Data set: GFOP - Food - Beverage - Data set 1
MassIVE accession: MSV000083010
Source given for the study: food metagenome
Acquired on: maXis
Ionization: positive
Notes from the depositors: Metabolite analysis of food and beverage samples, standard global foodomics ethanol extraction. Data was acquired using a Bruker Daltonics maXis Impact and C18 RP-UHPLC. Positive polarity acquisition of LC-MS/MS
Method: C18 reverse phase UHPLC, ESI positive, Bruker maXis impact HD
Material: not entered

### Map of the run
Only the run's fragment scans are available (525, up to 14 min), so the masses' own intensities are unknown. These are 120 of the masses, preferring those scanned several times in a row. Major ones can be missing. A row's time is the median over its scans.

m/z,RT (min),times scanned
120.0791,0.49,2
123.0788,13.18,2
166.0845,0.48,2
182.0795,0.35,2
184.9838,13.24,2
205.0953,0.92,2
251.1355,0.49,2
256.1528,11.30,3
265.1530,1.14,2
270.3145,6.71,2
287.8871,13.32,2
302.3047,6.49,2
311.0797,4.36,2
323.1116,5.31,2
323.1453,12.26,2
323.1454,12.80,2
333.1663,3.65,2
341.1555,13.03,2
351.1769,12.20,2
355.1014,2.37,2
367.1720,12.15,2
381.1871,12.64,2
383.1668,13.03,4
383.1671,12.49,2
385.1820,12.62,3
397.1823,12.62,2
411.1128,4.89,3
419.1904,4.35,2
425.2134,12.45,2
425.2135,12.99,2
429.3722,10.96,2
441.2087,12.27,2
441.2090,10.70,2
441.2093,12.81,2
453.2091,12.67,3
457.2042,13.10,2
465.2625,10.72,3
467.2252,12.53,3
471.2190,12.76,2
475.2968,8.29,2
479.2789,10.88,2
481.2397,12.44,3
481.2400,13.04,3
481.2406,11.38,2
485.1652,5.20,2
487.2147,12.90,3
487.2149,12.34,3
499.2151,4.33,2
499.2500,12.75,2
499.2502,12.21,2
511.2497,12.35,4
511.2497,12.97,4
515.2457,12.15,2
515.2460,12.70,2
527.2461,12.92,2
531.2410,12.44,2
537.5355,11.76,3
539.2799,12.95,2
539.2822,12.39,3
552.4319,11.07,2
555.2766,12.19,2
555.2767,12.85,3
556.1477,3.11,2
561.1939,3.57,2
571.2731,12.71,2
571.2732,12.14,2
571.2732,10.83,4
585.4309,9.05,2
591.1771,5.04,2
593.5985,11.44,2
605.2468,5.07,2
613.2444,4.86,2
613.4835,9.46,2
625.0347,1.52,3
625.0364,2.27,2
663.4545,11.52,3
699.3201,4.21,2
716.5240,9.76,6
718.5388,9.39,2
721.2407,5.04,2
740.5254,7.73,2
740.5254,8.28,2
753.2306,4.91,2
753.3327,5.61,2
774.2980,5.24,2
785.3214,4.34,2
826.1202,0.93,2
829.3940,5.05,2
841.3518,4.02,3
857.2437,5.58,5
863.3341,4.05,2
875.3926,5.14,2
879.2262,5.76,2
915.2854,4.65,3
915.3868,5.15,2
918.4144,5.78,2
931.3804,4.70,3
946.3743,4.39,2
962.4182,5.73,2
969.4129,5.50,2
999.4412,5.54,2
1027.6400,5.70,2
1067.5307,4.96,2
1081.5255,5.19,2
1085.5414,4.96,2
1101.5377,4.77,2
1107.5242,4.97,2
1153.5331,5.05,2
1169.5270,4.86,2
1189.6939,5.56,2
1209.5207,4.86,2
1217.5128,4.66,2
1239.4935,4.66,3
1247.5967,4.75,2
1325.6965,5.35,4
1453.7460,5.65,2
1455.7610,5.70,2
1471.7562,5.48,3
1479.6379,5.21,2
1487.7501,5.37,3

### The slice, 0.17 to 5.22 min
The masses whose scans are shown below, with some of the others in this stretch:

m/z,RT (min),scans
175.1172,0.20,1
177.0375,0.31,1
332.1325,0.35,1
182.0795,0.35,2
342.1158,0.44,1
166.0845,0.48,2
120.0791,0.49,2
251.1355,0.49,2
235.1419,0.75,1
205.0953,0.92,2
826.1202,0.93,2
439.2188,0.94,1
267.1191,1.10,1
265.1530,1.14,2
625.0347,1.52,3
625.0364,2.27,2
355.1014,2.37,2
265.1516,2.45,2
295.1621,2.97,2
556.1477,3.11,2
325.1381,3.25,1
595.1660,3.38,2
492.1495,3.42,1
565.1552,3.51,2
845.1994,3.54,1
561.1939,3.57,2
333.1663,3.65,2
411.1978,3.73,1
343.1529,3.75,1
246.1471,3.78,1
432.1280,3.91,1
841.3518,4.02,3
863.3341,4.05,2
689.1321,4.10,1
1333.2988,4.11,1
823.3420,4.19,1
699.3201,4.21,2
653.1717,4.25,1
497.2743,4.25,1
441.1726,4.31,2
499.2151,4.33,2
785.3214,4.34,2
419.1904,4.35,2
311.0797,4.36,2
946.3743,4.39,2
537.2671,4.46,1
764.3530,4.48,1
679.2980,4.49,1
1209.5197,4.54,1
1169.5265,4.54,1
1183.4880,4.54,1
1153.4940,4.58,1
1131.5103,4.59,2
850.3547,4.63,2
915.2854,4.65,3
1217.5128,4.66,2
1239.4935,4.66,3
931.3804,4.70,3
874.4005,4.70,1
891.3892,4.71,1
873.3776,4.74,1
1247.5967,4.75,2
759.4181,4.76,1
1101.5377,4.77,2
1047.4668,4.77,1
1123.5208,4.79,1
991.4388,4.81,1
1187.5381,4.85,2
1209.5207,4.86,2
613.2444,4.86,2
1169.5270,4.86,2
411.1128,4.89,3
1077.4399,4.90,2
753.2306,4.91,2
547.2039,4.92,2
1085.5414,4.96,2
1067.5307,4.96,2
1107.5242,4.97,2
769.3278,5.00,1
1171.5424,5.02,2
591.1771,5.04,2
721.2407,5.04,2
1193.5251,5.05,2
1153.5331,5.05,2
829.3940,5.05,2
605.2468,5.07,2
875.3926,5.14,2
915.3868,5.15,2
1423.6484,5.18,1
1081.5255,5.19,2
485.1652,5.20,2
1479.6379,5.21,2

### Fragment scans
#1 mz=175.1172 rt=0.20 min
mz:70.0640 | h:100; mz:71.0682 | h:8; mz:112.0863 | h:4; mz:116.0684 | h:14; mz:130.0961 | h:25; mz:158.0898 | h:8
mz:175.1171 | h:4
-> Likely Arginine, NC(N)=NCCCC(N)C(=O)O (C6H14N4O2, [M+H]+). Class: Carboxylic acids and derivatives.
Annotated peaks:
175.1171 C6H15N4O2+ precursor
158.0898 C6H12N3O2+ loss of NH3
130.0961 C5H12N3O+ loss of CH3NO
116.0684 C5H10NO2+ from *CCCC(N)C(=O)O
112.0863 C5H10N3+ loss of CH5NO2
70.0640 C4H8N+
Structure candidates for C6H14N4O2 [M+H]+, most likely first:
Arginine, NC(N)=NCCCC(N)C(=O)O: 0.85
something else: 0.15

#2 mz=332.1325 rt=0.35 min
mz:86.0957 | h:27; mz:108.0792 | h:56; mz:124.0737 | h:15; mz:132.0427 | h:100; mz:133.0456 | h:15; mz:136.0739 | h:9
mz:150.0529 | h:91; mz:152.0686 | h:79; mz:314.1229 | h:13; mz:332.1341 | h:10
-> Tentatively Pyridoxine + O-Hex, Cc1ncc(COC2OC(CO)C(O)C(O)C2O)c(CO)c1O or a related isomer (C14H21NO8, [M+H]+). Class: Pyridines and derivatives. A better scan would help confirm this.
Annotated peaks:
332.1341 C14H22NO8+ precursor
314.1229 C14H20NO7+ loss of H2O
152.0686 C8H10NO2+
150.0529 C8H8NO2+
136.0739 C8H10NO+
132.0427 C8H6NO+
124.0737 C7H10NO+
108.0792 C7H10N+
86.0957 C5H12N+
Structure candidates for C14H21NO8 [M+H]+, most likely first:
Pyridoxine + O-Hex, Cc1ncc(COC2OC(CO)C(O)C(O)C2O)c(CO)c1O: 0.20
Cc1ncc(COCC2OC(O)C(O)C(O)C2O)c(CO)c1O: 0.05
Cc1ncc(COC2(CO)OC(CO)C(O)C2O)c(CO)c1O: 0.03
something else: 0.72

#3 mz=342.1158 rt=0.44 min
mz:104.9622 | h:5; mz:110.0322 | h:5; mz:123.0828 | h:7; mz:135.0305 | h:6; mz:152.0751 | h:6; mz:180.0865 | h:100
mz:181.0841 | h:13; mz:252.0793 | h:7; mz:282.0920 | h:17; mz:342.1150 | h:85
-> Ion C15H20NO8+, likely [M+H]+ of C15H19NO8; structure open. A better scan would help confirm this.
Annotated peaks:
342.1150 C15H20NO8+ precursor
282.0920 C13H16NO6+ loss of C2H4O2
181.0841 C10H13O3+
180.0865 C6H14NO5+
Structure candidates for C15H19NO8 [M+H]+, most likely first:
O=C(O)C(Cc1ccccc1)NCC(=O)C(O)C(O)C(O)C(=O)O: 0.11
O=C(O)C(Cc1ccccc1)NC(=O)C1OC(O)C(O)C(O)C1O (in silico): 0.09
something else: 0.80

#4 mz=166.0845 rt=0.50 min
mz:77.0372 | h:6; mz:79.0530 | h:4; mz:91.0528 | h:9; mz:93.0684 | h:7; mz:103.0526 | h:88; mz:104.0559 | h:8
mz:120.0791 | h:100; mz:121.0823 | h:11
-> Ion C9H12NO2+, likely [M+H]+ of C9H11NO2; structure open.
Annotated peaks:
120.0791 C8H10N+ loss of CH2O2
103.0526 C8H7+ loss of CH5NO2
93.0684 C7H9+ loss of C2H3NO2
91.0528 C7H7+ loss of C2H5NO2
79.0530 C6H7+ loss of C3H5NO2
77.0372 C6H5+ loss of C3H7NO2
Structure candidates for C9H11NO2 [M+H]+, most likely first:
Phenylalanine, NC(Cc1ccccc1)C(=O)O: 0.30
something else: 0.70

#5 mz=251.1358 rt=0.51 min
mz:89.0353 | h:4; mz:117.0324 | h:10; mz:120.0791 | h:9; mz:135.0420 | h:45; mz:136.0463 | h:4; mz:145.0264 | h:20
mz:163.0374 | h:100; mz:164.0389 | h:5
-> Likely Caffeoyl putrescin, NCCCCNC(=O)C=Cc1ccc(O)c(O)c1 (C13H18N2O3, [M+H]+). Class: Cinnamic acids and derivatives.
Annotated peaks:
163.0374 C9H7O3+ caffeoyl acylium
135.0420 C8H7O2+ from *C=Cc1ccc(O)c(O)c1
120.0791 C8H10N+
117.0324 C8H5O+
89.0353 C2H5N2O2+
Structure candidates for C13H18N2O3 [M+H]+, most likely first:
Caffeoyl putrescin, NCCCCNC(=O)C=Cc1ccc(O)c(O)c1: 0.88
something else: 0.12

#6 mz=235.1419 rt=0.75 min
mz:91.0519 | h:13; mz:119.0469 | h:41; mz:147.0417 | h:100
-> [M+H]+ of C13H18N2O2; best candidate, uncertain: Coumaroyl putrescin, NCCCCNC(=O)C=Cc1ccc(O)cc1.
Annotated peaks:
147.0417 C9H7O2+ loss of C4H12N2
119.0469 C8H7O+
91.0519 C7H7+
Structure candidates for C13H18N2O2 [M+H]+, most likely first:
Coumaroyl putrescin, NCCCCNC(=O)C=Cc1ccc(O)cc1: 0.67
N-(4-aminobutyl)-3-(3-hydroxyphenyl)prop-2-enamide, NCCCCNC(=O)C=Cc1cccc(O)c1: 0.08
something else: 0.25

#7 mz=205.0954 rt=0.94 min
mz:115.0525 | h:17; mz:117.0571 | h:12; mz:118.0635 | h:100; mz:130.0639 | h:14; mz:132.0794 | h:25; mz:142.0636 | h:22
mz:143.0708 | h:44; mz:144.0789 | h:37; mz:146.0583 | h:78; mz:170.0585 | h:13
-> Likely Tryptophan, NC(Cc1c[nH]c2ccccc12)C(=O)O (C11H12N2O2, [M+H]+). Class: Indoles and derivatives.
Annotated peaks:
170.0585 C11H8NO+ loss of H2O + NH3
146.0583 C9H8NO+ loss of C2H5NO
144.0789 C10H10N+ loss of CH3NO2
142.0636 C10H8N+ loss of CH5NO2
132.0794 C9H10N+ from *Cc1c[nH]c2ccccc12
130.0639 C9H8N+ indolylmethyl (quinolinium)
118.0635 C8H8N+ from *c1c[nH]c2ccccc12
115.0525 C9H7+ loss of C2H6N2O2
Structure candidates for C11H12N2O2 [M+H]+, most likely first:
Tryptophan, NC(Cc1c[nH]c2ccccc12)C(=O)O: 0.72
something else: 0.28

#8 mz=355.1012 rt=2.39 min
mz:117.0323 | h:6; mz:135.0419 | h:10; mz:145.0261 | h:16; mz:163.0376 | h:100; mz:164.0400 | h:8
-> Likely Chlorogenic Acid, O=C(C=Cc1ccc(O)c(O)c1)OC1CC(O)(C(=O)O)CC(O)C1O (C16H18O9, [M+H]+). Class: Cinnamic acids and derivatives.
Annotated peaks:
163.0376 C9H7O3+ caffeoyl acylium
145.0261 C9H5O2+
135.0419 C8H7O2+ from *C=Cc1ccc(O)c(O)c1
117.0323 C8H5O+
Structure candidates for C16H18O9 [M+H]+, most likely first:
Chlorogenic Acid, O=C(C=Cc1ccc(O)c(O)c1)OC1CC(O)(C(=O)O)CC(O)C1O: 0.87
Cryptochlorogenic acid, O=C(C=Cc1ccc(O)c(O)c1)OC1C(O)CC(O)(C(=O)O)CC1O: 0.04
something else: 0.09

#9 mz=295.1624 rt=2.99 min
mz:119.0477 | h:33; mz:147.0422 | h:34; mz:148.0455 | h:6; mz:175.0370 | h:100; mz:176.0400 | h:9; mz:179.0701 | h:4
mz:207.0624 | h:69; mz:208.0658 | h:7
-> Composition C15H23N2O4+; not identified further.
Annotated peaks:
207.0624 C11H11O4+ loss of C4H12N2
179.0701 C10H11O3+
147.0422 C9H7O2+
119.0477 C8H7O+

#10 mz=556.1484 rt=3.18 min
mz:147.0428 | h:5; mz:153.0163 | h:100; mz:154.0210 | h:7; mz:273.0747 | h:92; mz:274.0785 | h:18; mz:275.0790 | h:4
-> Best ion formula, uncertain: C24H30NO12S+.
Annotated peaks:
153.0163 C7H5O4+
147.0428 C9H7O2+

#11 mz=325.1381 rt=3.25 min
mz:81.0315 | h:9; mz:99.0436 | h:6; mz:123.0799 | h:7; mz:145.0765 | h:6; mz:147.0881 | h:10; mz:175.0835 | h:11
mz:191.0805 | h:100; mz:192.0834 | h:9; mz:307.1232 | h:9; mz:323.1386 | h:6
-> Likely Quinoxalinedione + 2Methyl +, Cc1cc2[nH]c(=O)c(=O)n(CC(O)C(O)C(O)CO)c2cc1C (C15H20N2O6, [M+H]+). Class: Diazanaphthalenes. A better scan would help confirm this.
Annotated peaks:
307.1232 C15H19N2O5+ loss of H2O
191.0805 C10H11N2O2+ from *n1c(=O)c(=O)[nH]c2cc(C)c(C)cc21
175.0835 C10H11N2O+
123.0799 C8H11O+
99.0436 C5H7O2+
81.0315 C5H5O+
Structure candidates for C15H20N2O6 [M+H]+, most likely first:
Quinoxalinedione + 2Methyl +, Cc1cc2[nH]c(=O)c(=O)n(CC(O)C(O)C(O)CO)c2cc1C: 0.73
Cc1cc2[nH]c(=O)c(=O)[nH]c2c(CC(O)C(O)C(O)CO)c1C: 0.04
something else: 0.23

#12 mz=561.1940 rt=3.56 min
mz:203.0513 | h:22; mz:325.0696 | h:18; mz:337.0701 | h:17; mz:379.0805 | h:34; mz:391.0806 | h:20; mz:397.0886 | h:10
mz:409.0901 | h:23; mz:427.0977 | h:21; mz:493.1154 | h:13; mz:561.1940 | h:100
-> Tentatively COc1cc(C(OC2OC(CO)C(O)C(O)C2O)C(CO)Oc2ccc(C=CCO)cc2OC)ccc1O or a related isomer (C26H34O12, [M+Na]+).
Annotated peaks:
561.1940 C26H34NaO12+ precursor
427.0977 C20H20NaO9+
397.0886 C19H18NaO8+

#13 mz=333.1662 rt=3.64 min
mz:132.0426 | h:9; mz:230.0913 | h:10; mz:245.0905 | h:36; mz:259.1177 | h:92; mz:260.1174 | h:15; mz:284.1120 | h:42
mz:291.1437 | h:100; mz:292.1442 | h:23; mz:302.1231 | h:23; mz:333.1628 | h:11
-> Ion C15H21N6O3+, likely [M+H]+ of C15H20N6O3; structure open.
Annotated peaks:
333.1628 C15H21N6O3+ precursor
302.1231 C14H16N5O3+ loss of CH5N
291.1437 C14H19N4O3+ loss of CH2N2
284.1120 C14H14N5O2+
259.1177 C13H15N4O2+ loss of C2H6N2O
245.0905 C13H13N2O3+ loss of C2H8N4
230.0913 C12H12N3O2+
132.0426 C8H6NO+

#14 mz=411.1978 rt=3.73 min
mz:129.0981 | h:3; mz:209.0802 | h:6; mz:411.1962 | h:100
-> Ion C19H32NaO8+, likely [M+Na]+ of C19H32O8; structure open. A better scan would help confirm this.
Annotated peaks:
411.1962 C19H32NaO8+ precursor
209.0802 C11H13O4+

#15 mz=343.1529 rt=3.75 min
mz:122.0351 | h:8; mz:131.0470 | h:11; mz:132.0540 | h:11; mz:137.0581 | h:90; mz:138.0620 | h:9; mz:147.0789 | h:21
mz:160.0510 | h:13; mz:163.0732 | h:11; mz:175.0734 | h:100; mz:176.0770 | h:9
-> Best ion formula, uncertain: C20H23O5+. A better scan would help confirm this.
Annotated peaks:
175.0734 C11H11O2+
163.0732 C10H11O2+
147.0789 C10H11O+
137.0581 C8H9O2+
131.0470 C9H7O+
Structure candidates for C20H24O6 [M+H-H2O]+, most likely first:
Dihydrodehydrodiconiferyl alcohol, COc1cc(C2Oc3c(OC)cc(CCCO)cc3C2CO)ccc1O: 0.20
COc1cc(C(=CCO)Oc2ccc(CCCO)cc2OC)ccc1O: 0.05
something else: 0.75

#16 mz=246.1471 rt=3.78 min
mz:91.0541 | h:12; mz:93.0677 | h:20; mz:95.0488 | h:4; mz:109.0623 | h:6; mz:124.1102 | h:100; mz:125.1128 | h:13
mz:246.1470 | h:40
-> [M+H]+ of C15H19NO2; best candidate, uncertain: 3beta-Benzoyloxytropane, CN1C2CCC1CC(OC(=O)c1ccccc1)C2. Class: Benzene and substituted derivatives.
Annotated peaks:
246.1470 C15H20NO2+ precursor
124.1102 C8H14N+
109.0623 C7H9O+
95.0488 C6H7O+
93.0677 C7H9+
91.0541 C7H7+
Structure candidates for C15H19NO2 [M+H]+, most likely first:
3beta-Benzoyloxytropane, CN1C2CCC1CC(OC(=O)c1ccccc1)C2: 0.64
something else: 0.36

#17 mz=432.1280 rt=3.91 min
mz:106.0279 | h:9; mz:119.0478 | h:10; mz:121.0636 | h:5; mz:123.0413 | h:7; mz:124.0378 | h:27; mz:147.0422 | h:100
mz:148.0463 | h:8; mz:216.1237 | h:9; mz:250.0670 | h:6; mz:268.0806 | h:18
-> Ion C21H22NO9+, likely [M+H]+ of C21H21NO9; structure open. A better scan would help confirm this.
Annotated peaks:
268.0806 C12H14NO6+
250.0670 C12H12NO5+
147.0422 C9H7O2+
124.0378 C6H6NO2+
121.0636 C8H9O+
119.0478 C8H7O+
106.0279 C6H4NO+
Structure candidates for C21H21NO9 [M+H]+, most likely first:
O=C(C=Cc1ccc(O)cc1)OC1OC(COC(=O)c2cccnc2)C(O)C(O)C1O (in silico): 0.12
O=C(C=Cc1ccc(O)cc1)OCC1OC(OC(=O)c2cccnc2)C(O)C(O)C1O (in silico): 0.03
something else: 0.85

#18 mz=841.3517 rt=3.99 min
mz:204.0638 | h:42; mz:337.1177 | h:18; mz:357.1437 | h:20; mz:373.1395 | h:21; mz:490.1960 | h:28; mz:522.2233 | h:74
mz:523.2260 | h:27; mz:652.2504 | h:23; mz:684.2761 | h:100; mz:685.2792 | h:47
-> Tentatively COC(=O)C1C(=O)c2c([nH]c(Cc3[nH]c(C=O)c(C)c3CCOC3OC(CO)C(O)C(O)C3O)c2C)C1c1[nH]c(CC2NC(=O)C(C(O)CO)=C2C)c(C)c1CCC(=O)O or a related isomer (C41H52N4O15, [M+H]+). A better scan would help confirm this.
Annotated peaks:
204.0638 C11H10NO3+

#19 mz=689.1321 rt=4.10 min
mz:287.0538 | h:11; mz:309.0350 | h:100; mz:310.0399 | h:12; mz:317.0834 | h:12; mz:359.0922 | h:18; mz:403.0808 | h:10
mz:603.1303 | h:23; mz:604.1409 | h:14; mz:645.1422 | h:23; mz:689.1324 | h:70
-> Tentatively Luteolin 7-O-(2-apiosyl-6-malonyl)-glucoside, O=C(O)CC(=O)OCC1OC(Oc2cc(O)c3c(=O)cc(-c4ccc(O)c(O)c4)oc3c2)C(OC2OCC(O)(CO)C2O)C(O)C1O or a related isomer (C29H30O18, [M+Na]+).
Annotated peaks:
689.1324 C29H30NaO18+ precursor
645.1422 C28H30NaO16+ loss of CO2
287.0538 C15H11O6+

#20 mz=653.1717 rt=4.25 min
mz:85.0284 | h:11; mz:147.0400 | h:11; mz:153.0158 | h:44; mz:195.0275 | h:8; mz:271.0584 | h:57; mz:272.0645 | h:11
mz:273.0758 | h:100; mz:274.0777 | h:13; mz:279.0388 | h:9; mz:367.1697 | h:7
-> Best ion formula, uncertain: C29H33O17+. Class: Flavonoids.
Annotated peaks:
367.1697 C19H27O7+
271.0584 C15H11O5+
195.0275 C9H7O5+
153.0158 C7H5O4+
85.0284 C4H5O2+

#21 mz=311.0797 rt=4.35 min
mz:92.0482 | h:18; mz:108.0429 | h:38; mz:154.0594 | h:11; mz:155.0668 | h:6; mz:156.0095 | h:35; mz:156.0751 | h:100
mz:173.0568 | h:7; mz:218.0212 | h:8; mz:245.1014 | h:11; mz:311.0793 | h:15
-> [M+H]+ of C12H14N4O4S; best candidate, uncertain: Sulfadimethoxine, COc1cc(NS(=O)(=O)c2ccc(N)cc2)nc(OC)n1. A better scan would help confirm this.
Annotated peaks:
311.0793 C12H15N4O4S+ precursor
245.1014 C12H13N4O2+ loss of H2O2S
218.0212 C6H8N3O4S+ loss of C6H7N
156.0751 C6H10N3O2+
156.0095 C6H6NO2S+
154.0594 C6H8N3O2+
108.0429 C6H6NO+
92.0482 C6H6N+
Structure candidates for C12H14N4O4S [M+H]+, most likely first:
Sulfadimethoxine, COc1cc(NS(=O)(=O)c2ccc(N)cc2)nc(OC)n1: 0.69
sulphamoprine, COc1cc(OC)nc(NS(=O)(=O)c2ccc(N)cc2)n1: 0.08
Sulfadoxine, COc1ncnc(NS(=O)(=O)c2ccc(N)cc2)c1OC: 0.04
something else: 0.19

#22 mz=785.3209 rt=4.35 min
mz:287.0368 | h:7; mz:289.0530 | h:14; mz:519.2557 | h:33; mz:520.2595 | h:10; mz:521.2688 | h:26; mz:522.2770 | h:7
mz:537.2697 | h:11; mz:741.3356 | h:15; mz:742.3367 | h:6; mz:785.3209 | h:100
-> Ion C35H54NaO18+, likely [M+Na]+ of C35H54O18; structure open. Class: Prenol lipids.

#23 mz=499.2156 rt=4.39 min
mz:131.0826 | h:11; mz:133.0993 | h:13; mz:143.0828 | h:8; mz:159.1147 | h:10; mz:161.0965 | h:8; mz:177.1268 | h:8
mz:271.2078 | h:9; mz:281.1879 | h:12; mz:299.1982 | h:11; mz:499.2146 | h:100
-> Ion C22H36NaO11+, likely [M+Na]+ of C22H36O11; structure open. A better scan would help confirm this.
Annotated peaks:
499.2146 C22H36NaO11+ precursor
177.1268 C12H17O+
159.1147 C12H15+
133.0993 C10H13+
Structure candidates for C22H36O11 [M+Na]+, most likely first:
CC(O)(CC(=O)O)CC(=O)OCC1OC(OC2CC3C(O)CC2(C)C3(C)C)C(O)C(O)C1O: 0.17
something else: 0.83

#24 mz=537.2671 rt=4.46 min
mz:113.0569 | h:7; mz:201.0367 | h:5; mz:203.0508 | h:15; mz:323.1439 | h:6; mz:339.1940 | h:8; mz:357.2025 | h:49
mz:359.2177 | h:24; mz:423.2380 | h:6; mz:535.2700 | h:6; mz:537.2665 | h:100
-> Best ion formula, uncertain: C26H42NaO10+.
Annotated peaks:
537.2665 C26H42NaO10+ precursor
423.2380 C23H35O7+
357.2025 C20H30NaO4+
339.1940 C15H31O8+

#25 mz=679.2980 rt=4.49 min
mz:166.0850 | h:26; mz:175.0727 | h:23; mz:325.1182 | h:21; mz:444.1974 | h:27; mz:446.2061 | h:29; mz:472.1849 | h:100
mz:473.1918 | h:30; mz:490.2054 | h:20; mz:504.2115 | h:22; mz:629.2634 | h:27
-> Ion C35H43N4O10+, likely [M+H]+ of C35H42N4O10; structure open. Class: Tetrapyrroles and derivatives.
Annotated peaks:
490.2054 C25H32NO9+
175.0727 C11H11O2+
166.0850 C9H12NO2+
Structure candidates for C35H42N4O10 [M+H]+, most likely first:
Hv-NCC-1, COC(=O)C1C(=O)c2c([nH]c(Cc3[nH]c(C=O)c(C)c3CCO)c2C)C1c1[nH]c(CC2NC(=O)C(C(O)CO)=C2C)c(C)c1CCC(=O)O: 0.43
COC(=O)C1C(=O)c2c([nH]c(Cc3[nH]c(C=O)c(C)c3CCO)c2C)C1=C1N=C(CC2NC(=O)C(C(O)CO)=C2C)C(C)C1CCC(=O)O (in silico): 0.05
something else: 0.52

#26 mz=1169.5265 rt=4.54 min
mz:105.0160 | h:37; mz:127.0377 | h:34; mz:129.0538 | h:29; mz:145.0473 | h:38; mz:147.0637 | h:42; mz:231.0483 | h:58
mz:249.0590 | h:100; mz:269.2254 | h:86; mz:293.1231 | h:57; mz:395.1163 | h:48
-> Best ion formula, uncertain: C51H86NaO28+. Another ion of the same compound would help confirm this.
Annotated peaks:
293.1231 C12H21O8+
269.2254 C20H29+
249.0590 C9H13O8+
231.0483 C9H11O7+
147.0637 C6H11O4+
129.0538 C6H9O3+
127.0377 C6H7O3+
105.0160 C3H5O4+

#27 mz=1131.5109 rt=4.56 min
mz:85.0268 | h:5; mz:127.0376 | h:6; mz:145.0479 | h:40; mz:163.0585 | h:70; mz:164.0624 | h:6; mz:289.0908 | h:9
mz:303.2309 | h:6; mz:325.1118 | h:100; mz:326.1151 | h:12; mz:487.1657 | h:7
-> Best ion formula, uncertain: C50H83O28+.
Annotated peaks:
325.1118 C12H21O10+
303.2309 C20H31O2+
289.0908 C12H17O8+
163.0585 C6H11O5+
145.0479 C6H9O4+
127.0376 C6H7O3+
85.0268 C4H5O2+

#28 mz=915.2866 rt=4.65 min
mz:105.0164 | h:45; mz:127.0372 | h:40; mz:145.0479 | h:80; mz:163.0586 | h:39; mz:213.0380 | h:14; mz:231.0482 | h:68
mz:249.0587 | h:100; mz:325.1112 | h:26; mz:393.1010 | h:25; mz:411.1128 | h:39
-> Best ion formula, uncertain: C33H55O29+.
Annotated peaks:
393.1010 C15H21O12+
325.1112 C12H21O10+
249.0587 C9H13O8+
231.0482 C9H11O7+
213.0380 C9H9O6+
163.0586 C6H11O5+
145.0479 C6H9O4+
127.0372 C6H7O3+
105.0164 C3H5O4+

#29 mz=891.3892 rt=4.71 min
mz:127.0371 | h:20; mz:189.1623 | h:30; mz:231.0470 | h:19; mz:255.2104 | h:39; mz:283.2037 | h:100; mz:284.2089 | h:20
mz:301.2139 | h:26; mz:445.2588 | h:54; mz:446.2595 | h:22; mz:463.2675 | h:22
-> Tentatively C=C1CC23CCC4C(C)(C(=O)OC5OC(COC(=O)CC(=O)O)C(O)C(O)C5O)CCCC4(C)C2CCC1(OC1OC(CO)C(O)C(O)C1OC1OC(CO)C(O)C(O)C1O)C3 or a related isomer (C41H62O21, [M+H]+). Class: Prenol lipids.
Annotated peaks:
463.2675 C26H39O7+
301.2139 C20H29O2+
283.2037 C20H27O+
255.2104 C19H27+
231.0470 C9H11O7+
189.1623 C14H21+
127.0371 C6H7O3+
Structure candidates for C41H62O21 [M+H]+, most likely first:
C=C1CC23CCC4C(C)(C(=O)OC5OC(COC(=O)CC(=O)O)C(O)C(O)C5O)CCCC4(C)C2CCC1(OC1OC(CO)C(O)C(O)C1OC1OC(CO)C(O)C(O)C1O)C3: 0.18
C=C1CC23CCC4C(C)(C(=O)OC5OC(CO)C(O)C(O)C5O)CCCC4(C)C2CCC1(OC1OC(CO)C(O)C(O)C1OC1OC(COC(=O)CC(=O)O)C(O)C(O)C1O)C3: 0.08
something else: 0.74

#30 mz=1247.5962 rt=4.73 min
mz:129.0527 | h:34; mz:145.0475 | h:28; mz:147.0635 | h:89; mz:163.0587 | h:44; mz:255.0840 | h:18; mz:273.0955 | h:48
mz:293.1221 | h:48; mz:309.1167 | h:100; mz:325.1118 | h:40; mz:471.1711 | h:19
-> Tentatively C=CC(C)(CCC=C(C)CCC=C(C)CCC=C(C)COC1OC(COC2OC(C)C(O)C(O)C2O)C(OC2OC(C)C(OC3OC(CO)C(O)C(O)C3O)C(O)C2O)C(O)C1O)OC1OC(CO)C(O)C(O)C1OC1OC(CO)C(O)C(O)C1O or a related isomer (C56H94O30, [M+H]+). Class: Prenol lipids.
Annotated peaks:
325.1118 C12H21O10+
309.1167 C12H21O9+
293.1221 C12H21O8+
273.0955 C12H17O7+
255.0840 C12H15O6+
163.0587 C6H11O5+
147.0635 C6H11O4+
145.0475 C6H9O4+
129.0527 C6H9O3+

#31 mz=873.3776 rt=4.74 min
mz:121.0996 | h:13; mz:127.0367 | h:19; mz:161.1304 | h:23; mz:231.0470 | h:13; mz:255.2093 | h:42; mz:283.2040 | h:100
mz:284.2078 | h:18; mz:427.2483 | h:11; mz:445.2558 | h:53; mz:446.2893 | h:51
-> Comes out with scan 29, and together they fit one molecule, C41H62O21, as [M+H]+ there and [M+H-H2O]+ here. So this ion is probably C41H61O20+.
Annotated peaks:
283.2040 C20H27O+
255.2093 C19H27+
231.0470 C9H11O7+
161.1304 C12H17+
127.0367 C6H7O3+
121.0996 C9H13+

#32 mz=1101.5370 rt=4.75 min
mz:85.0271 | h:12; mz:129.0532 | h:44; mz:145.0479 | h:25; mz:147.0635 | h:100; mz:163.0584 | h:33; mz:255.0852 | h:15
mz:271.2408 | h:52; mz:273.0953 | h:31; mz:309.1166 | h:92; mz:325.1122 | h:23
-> Ion C50H85O26+, likely [M+H]+ of C50H84O26; structure open. Class: Prenol lipids.
Annotated peaks:
325.1122 C12H21O10+
309.1166 C12H21O9+
273.0953 C12H17O7+
271.2408 C20H31+
255.0852 C12H15O6+
163.0584 C6H11O5+
147.0635 C6H11O4+
145.0479 C6H9O4+
129.0532 C6H9O3+
85.0271 C4H5O2+
Structure candidates for C50H84O26 [M+H]+, most likely first:
C=CC(C)(CCC=C(C)CCC=C(C)CCC=C(C)COC1OC(COC2OC(C)C(O)C(O)C2O)C(O)C(O)C1OC1OC(CO)C(O)C(O)C1O)OC1OC(CO)C(O)C(O)C1OC1OC(CO)C(O)C(O)C1O: 0.20
Capsianoside III, C=CC(C)(CCC=C(C)CCC=C(C)CCC=C(C)COC1OC(CO)C(O)C(O)C1OC1OC(COC2OC(C)C(O)C(O)C2O)C(O)C(O)C1O)OC1OC(CO)C(O)C(O)C1OC1OC(CO)C(O)C(O)C1O: 0.17
C=CC(C)(CCC=C(C)CCC=C(C)CCC=C(C)COC1OC(COC2OC(C)C(O)C(O)C2O)C(O)C(O)C1OC1OC(CO)C(O)C(O)C1O)OC1OC(CO)C(OC2OC(CO)C(O)C(O)C2O)C(O)C1O: 0.05
C=CC(C)(CCC=C(C)CCC=C(C)C(O)CC=C(C)COC1OC(COC2OC(C)C(O)C(O)C2O)C(OC2OC(C)C(O)C(O)C2O)C(O)C1O)OC1OC(CO)C(O)C(O)C1OC1OC(CO)C(O)C(O)C1O: 0.04
something else: 0.54

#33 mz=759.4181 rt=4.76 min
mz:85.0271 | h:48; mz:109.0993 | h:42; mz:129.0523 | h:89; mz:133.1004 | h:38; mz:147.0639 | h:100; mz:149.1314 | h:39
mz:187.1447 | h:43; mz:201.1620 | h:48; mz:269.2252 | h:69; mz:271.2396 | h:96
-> Ion C38H63O15+, likely [M+H]+ of C38H62O15; structure open. Class: Prenol lipids.
Annotated peaks:
271.2396 C20H31+
269.2252 C20H29+
201.1620 C15H21+
187.1447 C14H19+
149.1314 C11H17+
147.0639 C6H11O4+
133.1004 C10H13+
129.0523 C6H9O3+
109.0993 C8H13+
85.0271 C4H5O2+

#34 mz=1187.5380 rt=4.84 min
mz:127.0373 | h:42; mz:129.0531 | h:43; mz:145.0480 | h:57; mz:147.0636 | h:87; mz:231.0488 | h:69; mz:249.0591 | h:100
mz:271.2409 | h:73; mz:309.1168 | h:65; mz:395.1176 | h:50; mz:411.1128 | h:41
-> Best ion formula, uncertain: C53H87O29+. Another ion of the same compound would help confirm this.
Annotated peaks:
395.1176 C15H23O12+
309.1168 C12H21O9+
271.2409 C20H31+
249.0591 C9H13O8+
231.0488 C9H11O7+
147.0636 C6H11O4+
145.0480 C6H9O4+
129.0531 C6H9O3+
127.0373 C6H7O3+

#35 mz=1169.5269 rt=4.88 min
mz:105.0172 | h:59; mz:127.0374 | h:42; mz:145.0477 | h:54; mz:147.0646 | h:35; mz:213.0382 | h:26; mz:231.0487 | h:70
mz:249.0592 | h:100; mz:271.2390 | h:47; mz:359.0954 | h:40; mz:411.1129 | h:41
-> Best ion formula, uncertain: C53H85O28+. Class: Prenol lipids.
Annotated peaks:
359.0954 C15H19O10+
271.2390 C20H31+
249.0592 C9H13O8+
231.0487 C9H11O7+
213.0382 C9H9O6+
147.0646 C6H11O4+
145.0477 C6H9O4+
127.0374 C6H7O3+
105.0172 C3H5O4+

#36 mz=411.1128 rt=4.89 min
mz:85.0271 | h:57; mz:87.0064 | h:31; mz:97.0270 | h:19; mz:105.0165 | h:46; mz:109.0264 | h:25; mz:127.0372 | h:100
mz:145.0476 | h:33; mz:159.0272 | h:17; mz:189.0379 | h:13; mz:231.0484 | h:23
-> Best ion formula, uncertain: C15H23O13+.
Annotated peaks:
231.0484 C9H11O7+
189.0379 C7H9O6+
159.0272 C6H7O5+
145.0476 C6H9O4+
127.0372 C6H7O3+
109.0264 C6H5O2+
105.0165 C3H5O4+
97.0270 C5H5O2+
87.0064 C3H3O3+
85.0271 C4H5O2+
Structure candidates for C15H24O14 [M+H-H2O]+, most likely first:
O=C(O)CC(=O)OCC1OC(OC2C(CO)OC(O)C(O)C2O)C(O)C(O)C1O (in silico): 0.11
O=C(O)CC(=O)OCC1OC(OCC2OC(O)C(O)C(O)C2O)C(O)C(O)C1O (in silico): 0.06
something else: 0.83

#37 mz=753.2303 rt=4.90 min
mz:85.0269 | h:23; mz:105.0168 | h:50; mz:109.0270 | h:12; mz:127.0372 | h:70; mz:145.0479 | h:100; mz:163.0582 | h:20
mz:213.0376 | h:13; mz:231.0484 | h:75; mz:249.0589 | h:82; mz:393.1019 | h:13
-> Ion C27H45O24+, likely [M+H]+ of C27H44O24; structure open. Class: Organooxygen compounds.
Annotated peaks:
393.1019 C15H21O12+
249.0589 C9H13O8+
231.0484 C9H11O7+
213.0376 C9H9O6+
163.0582 C6H11O5+
145.0479 C6H9O4+
127.0372 C6H7O3+
109.0270 C6H5O2+
105.0168 C3H5O4+
85.0269 C4H5O2+

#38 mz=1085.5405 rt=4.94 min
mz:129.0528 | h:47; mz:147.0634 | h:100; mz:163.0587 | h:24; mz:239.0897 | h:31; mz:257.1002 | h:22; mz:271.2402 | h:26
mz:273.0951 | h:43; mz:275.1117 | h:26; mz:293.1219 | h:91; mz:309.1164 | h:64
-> [M+H]+ of C50H84O25; probably Capsianoside ii, C=CC(C)(CCC=C(C)CCC=C(C)CCC=C(C)COC1OC(C)C(O)C(OC2OC(COC3OC(C)C(O)C(O)C3O)C(O)C(O)C2O)C1O)OC1OC(CO)C(O)C(O)C1OC1OC(CO)C(O)C(O)C1O or a near isomer. Class: Prenol lipids.
Annotated peaks:
309.1164 C12H21O9+
293.1219 C12H21O8+
275.1117 C12H19O7+
273.0951 C12H17O7+
271.2402 C20H31+
257.1002 C12H17O6+
239.0897 C12H15O5+
163.0587 C6H11O5+
147.0634 C6H11O4+
129.0528 C6H9O3+

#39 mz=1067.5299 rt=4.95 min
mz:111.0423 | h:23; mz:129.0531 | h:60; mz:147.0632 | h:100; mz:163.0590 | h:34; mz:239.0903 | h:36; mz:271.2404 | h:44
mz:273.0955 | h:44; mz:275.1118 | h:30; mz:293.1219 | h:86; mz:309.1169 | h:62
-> Elutes with scan 38, and together they fit one molecule, C50H84O25, as [M+H]+ there and [M+H-H2O]+ here. [M+H-H2O]+ of C50H84O25; probably Capsianoside ii, C=CC(C)(CCC=C(C)CCC=C(C)CCC=C(C)COC1OC(C)C(O)C(OC2OC(COC3OC(C)C(O)C(O)C3O)C(O)C(O)C2O)C1O)OC1OC(CO)C(O)C(O)C1OC1OC(CO)C(O)C(O)C1O or a near isomer. Class: Prenol lipids.
Annotated peaks:
309.1169 C12H21O9+
293.1219 C12H21O8+
275.1118 C12H19O7+
273.0955 C12H17O7+
271.2404 C20H31+
239.0903 C12H15O5+
163.0590 C6H11O5+
147.0632 C6H11O4+
129.0531 C6H9O3+
111.0423 C6H7O2+

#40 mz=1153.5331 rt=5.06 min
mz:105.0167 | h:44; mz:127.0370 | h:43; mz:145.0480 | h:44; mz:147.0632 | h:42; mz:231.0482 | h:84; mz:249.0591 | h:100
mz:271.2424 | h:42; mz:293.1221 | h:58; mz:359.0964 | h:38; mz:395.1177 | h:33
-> Best ion formula, uncertain: C53H85O27+.
Annotated peaks:
395.1177 C15H23O12+
359.0964 C15H19O10+
293.1221 C12H21O8+
249.0591 C9H13O8+
231.0482 C9H11O7+
147.0632 C6H11O4+
145.0480 C6H9O4+
127.0370 C6H7O3+
105.0167 C3H5O4+

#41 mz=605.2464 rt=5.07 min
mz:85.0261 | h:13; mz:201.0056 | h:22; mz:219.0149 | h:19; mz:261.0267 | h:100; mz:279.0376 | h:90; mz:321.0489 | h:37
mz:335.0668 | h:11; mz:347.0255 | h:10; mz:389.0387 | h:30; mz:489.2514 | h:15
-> Best ion formula, uncertain: C28H42N2NaO9S+. Another ion of the same compound would help confirm this.
Annotated peaks:
389.0387 C15H14N2NaO7S+
347.0255 C13H12N2NaO6S+

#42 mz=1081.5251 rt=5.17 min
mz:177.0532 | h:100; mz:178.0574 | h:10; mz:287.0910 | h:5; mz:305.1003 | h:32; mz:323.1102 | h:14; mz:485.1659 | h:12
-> Best ion formula, uncertain: C52H82NaO22+. Another ion of the same compound would help confirm this.
Annotated peaks:
305.1003 C16H17O6+
177.0532 C10H9O3+

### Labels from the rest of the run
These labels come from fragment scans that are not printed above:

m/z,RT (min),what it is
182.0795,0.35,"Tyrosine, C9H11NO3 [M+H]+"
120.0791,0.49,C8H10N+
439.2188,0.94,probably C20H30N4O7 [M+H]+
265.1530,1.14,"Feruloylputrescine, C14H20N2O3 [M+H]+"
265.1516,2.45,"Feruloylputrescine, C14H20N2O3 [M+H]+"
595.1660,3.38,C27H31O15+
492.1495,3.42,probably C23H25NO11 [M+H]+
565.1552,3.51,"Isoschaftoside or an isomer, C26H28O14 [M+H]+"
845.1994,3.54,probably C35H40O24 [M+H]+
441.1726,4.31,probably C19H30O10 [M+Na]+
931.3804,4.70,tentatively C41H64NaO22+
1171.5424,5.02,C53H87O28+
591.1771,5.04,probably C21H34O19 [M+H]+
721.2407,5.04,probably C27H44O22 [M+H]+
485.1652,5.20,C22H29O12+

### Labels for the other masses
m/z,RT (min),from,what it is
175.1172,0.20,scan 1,"likely Arginine, C6H14N4O2 [M+H]+"
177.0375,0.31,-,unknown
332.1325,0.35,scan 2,"tentatively Pyridoxine + O-Hex or an isomer, C14H21NO8 [M+H]+"
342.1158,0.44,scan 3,probably C15H19NO8 [M+H]+
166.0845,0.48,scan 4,probably C9H11NO2 [M+H]+
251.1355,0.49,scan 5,"likely Caffeoyl putrescin, C13H18N2O3 [M+H]+"
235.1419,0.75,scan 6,"tentatively Coumaroyl putrescin, C13H18N2O2 [M+H]+"
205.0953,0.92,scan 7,"likely Tryptophan, C11H12N2O2 [M+H]+"
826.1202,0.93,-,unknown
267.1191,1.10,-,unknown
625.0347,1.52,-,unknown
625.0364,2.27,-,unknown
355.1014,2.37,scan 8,"likely Chlorogenic Acid, C16H18O9 [M+H]+"
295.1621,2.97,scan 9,C15H23N2O4+
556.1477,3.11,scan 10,tentatively C24H30NO12S+
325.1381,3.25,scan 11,"likely Quinoxalinedione + 2Methyl +, C15H20N2O6 [M+H]+"
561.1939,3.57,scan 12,"tentatively COc1cc(C(OC2OC(CO)C(O)C(O)C2O)C(CO)Oc2ccc(C=CCO)cc2OC)ccc1O or an isomer, C26H34O12 [M+Na]+"
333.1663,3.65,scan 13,probably C15H20N6O3 [M+H]+
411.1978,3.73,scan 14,probably C19H32O8 [M+Na]+
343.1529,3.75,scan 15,tentatively C20H23O5+
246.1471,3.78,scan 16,"tentatively 3beta-Benzoyloxytropane, C15H19NO2 [M+H]+"
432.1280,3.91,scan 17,probably C21H21NO9 [M+H]+
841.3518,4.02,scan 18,"tentatively COC(=O)C1C(=O)c2c([nH]c(Cc3[nH]c(C=O)c(C)c3CCOC3OC(CO)C(O)C(O)C3O)c2C)C1c1[nH]c(CC2NC(=O)C(C(O)CO)=C2C)c(C)c1CCC(=O)O or an isomer, C41H52N4O15 [M+H]+"
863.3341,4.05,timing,probably [M+Na]+ of the molecule that gives 841.3518 (C41H52N4O15)
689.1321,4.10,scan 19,"tentatively Luteolin 7-O-(2-apiosyl-6-malonyl)-glucoside or an isomer, C29H30O18 [M+Na]+"
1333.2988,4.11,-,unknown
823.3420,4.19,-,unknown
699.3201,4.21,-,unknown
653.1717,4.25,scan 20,tentatively C29H33O17+
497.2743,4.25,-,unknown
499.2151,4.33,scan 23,probably C22H36O11 [M+Na]+
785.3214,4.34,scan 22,probably C35H54O18 [M+Na]+
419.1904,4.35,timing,probably [M+H]+ of the molecule that gives 441.1726 (C19H30O10)
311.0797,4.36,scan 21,"tentatively Sulfadimethoxine, C12H14N4O4S [M+H]+, often an added standard"
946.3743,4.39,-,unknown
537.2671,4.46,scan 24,tentatively C26H42NaO10+
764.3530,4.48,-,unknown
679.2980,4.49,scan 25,probably C35H42N4O10 [M+H]+
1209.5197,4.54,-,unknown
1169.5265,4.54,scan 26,tentatively C51H86NaO28+
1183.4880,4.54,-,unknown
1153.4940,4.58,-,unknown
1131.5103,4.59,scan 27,tentatively C50H83O28+
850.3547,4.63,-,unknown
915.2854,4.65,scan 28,tentatively C33H55O29+
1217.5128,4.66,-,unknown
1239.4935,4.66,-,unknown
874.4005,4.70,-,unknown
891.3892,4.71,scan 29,"tentatively C=C1CC23CCC4C(C)(C(=O)OC5OC(COC(=O)CC(=O)O)C(O)C(O)C5O)CCCC4(C)C2CCC1(OC1OC(CO)C(O)C(O)C1OC1OC(CO)C(O)C(O)C1O)C3 or an isomer, C41H62O21 [M+H]+"
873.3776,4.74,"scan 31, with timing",probably [M+H-H2O]+ of the molecule that gives 891.3892 (C41H62O21)
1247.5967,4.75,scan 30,"tentatively C=CC(C)(CCC=C(C)CCC=C(C)CCC=C(C)COC1OC(COC2OC(C)C(O)C(O)C2O)C(OC2OC(C)C(OC3OC(CO)C(O)C(O)C3O)C(O)C2O)C(O)C1O)OC1OC(CO)C(O)C(O)C1OC1OC(CO)C(O)C(O)C1O or an isomer, C56H94O30 [M+H]+"
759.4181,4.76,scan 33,probably C38H62O15 [M+H]+
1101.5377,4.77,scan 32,probably C50H84O26 [M+H]+
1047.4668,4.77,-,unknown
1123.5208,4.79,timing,probably [M+Na]+ of the molecule that gives 1101.5377 (C50H84O26)
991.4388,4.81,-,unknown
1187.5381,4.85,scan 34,tentatively C53H87O29+
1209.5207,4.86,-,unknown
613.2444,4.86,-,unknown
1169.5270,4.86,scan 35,tentatively C53H85O28+
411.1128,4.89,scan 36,tentatively C15H23O13+
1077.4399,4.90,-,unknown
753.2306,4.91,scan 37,probably C27H44O24 [M+H]+
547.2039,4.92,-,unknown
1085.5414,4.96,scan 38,"likely Capsianoside ii or an isomer, C50H84O25 [M+H]+"
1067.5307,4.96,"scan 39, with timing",probably [M+H-H2O]+ of the molecule that gives 1085.5414 (likely Capsianoside ii or an isomer)
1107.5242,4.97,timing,probably [M+Na]+ of the molecule that gives 1085.5414 (likely Capsianoside ii or an isomer)
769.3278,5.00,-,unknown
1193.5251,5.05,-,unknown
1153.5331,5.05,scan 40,tentatively C53H85O27+
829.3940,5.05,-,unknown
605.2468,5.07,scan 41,tentatively C28H42N2NaO9S+
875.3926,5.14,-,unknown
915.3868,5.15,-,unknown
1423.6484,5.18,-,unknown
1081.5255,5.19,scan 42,tentatively C52H82NaO22+
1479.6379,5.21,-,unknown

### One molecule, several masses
- At 4.02 min, 2 masses probably come from one molecule, tentatively COC(=O)C1C(=O)c2c([nH]c(Cc3[nH]c(C=O)c(C)c3CCOC3OC(CO)C(O)C(O)C3O)c2C)C1c1[nH]c(CC2NC(=O)C(C(O)CO)=C2C)c(C)c1CCC(=O)O or an isomer (C41H52N4O15): 841.3518 [M+H]+ and 863.3341 [M+Na]+.
- At 4.31 min, 2 masses probably come from one molecule, C19H30O10: 441.1726 [M+Na]+ and 419.1904 [M+H]+.
- At 4.71 min, 2 masses probably come from one molecule, tentatively C=C1CC23CCC4C(C)(C(=O)OC5OC(COC(=O)CC(=O)O)C(O)C(O)C5O)CCCC4(C)C2CCC1(OC1OC(CO)C(O)C(O)C1OC1OC(CO)C(O)C(O)C1O)C3 or an isomer (C41H62O21): 891.3892 [M+H]+ and 873.3776 [M+H-H2O]+.
- At 4.77 min, 2 masses probably come from one molecule, C50H84O26: 1101.5377 [M+H]+ and 1123.5208 [M+Na]+.
- At 4.96 min, 3 masses probably come from one molecule, likely Capsianoside ii or an isomer (C50H84O25): 1085.5414 [M+H]+, 1107.5242 [M+Na]+ and 1067.5307 [M+H-H2O]+.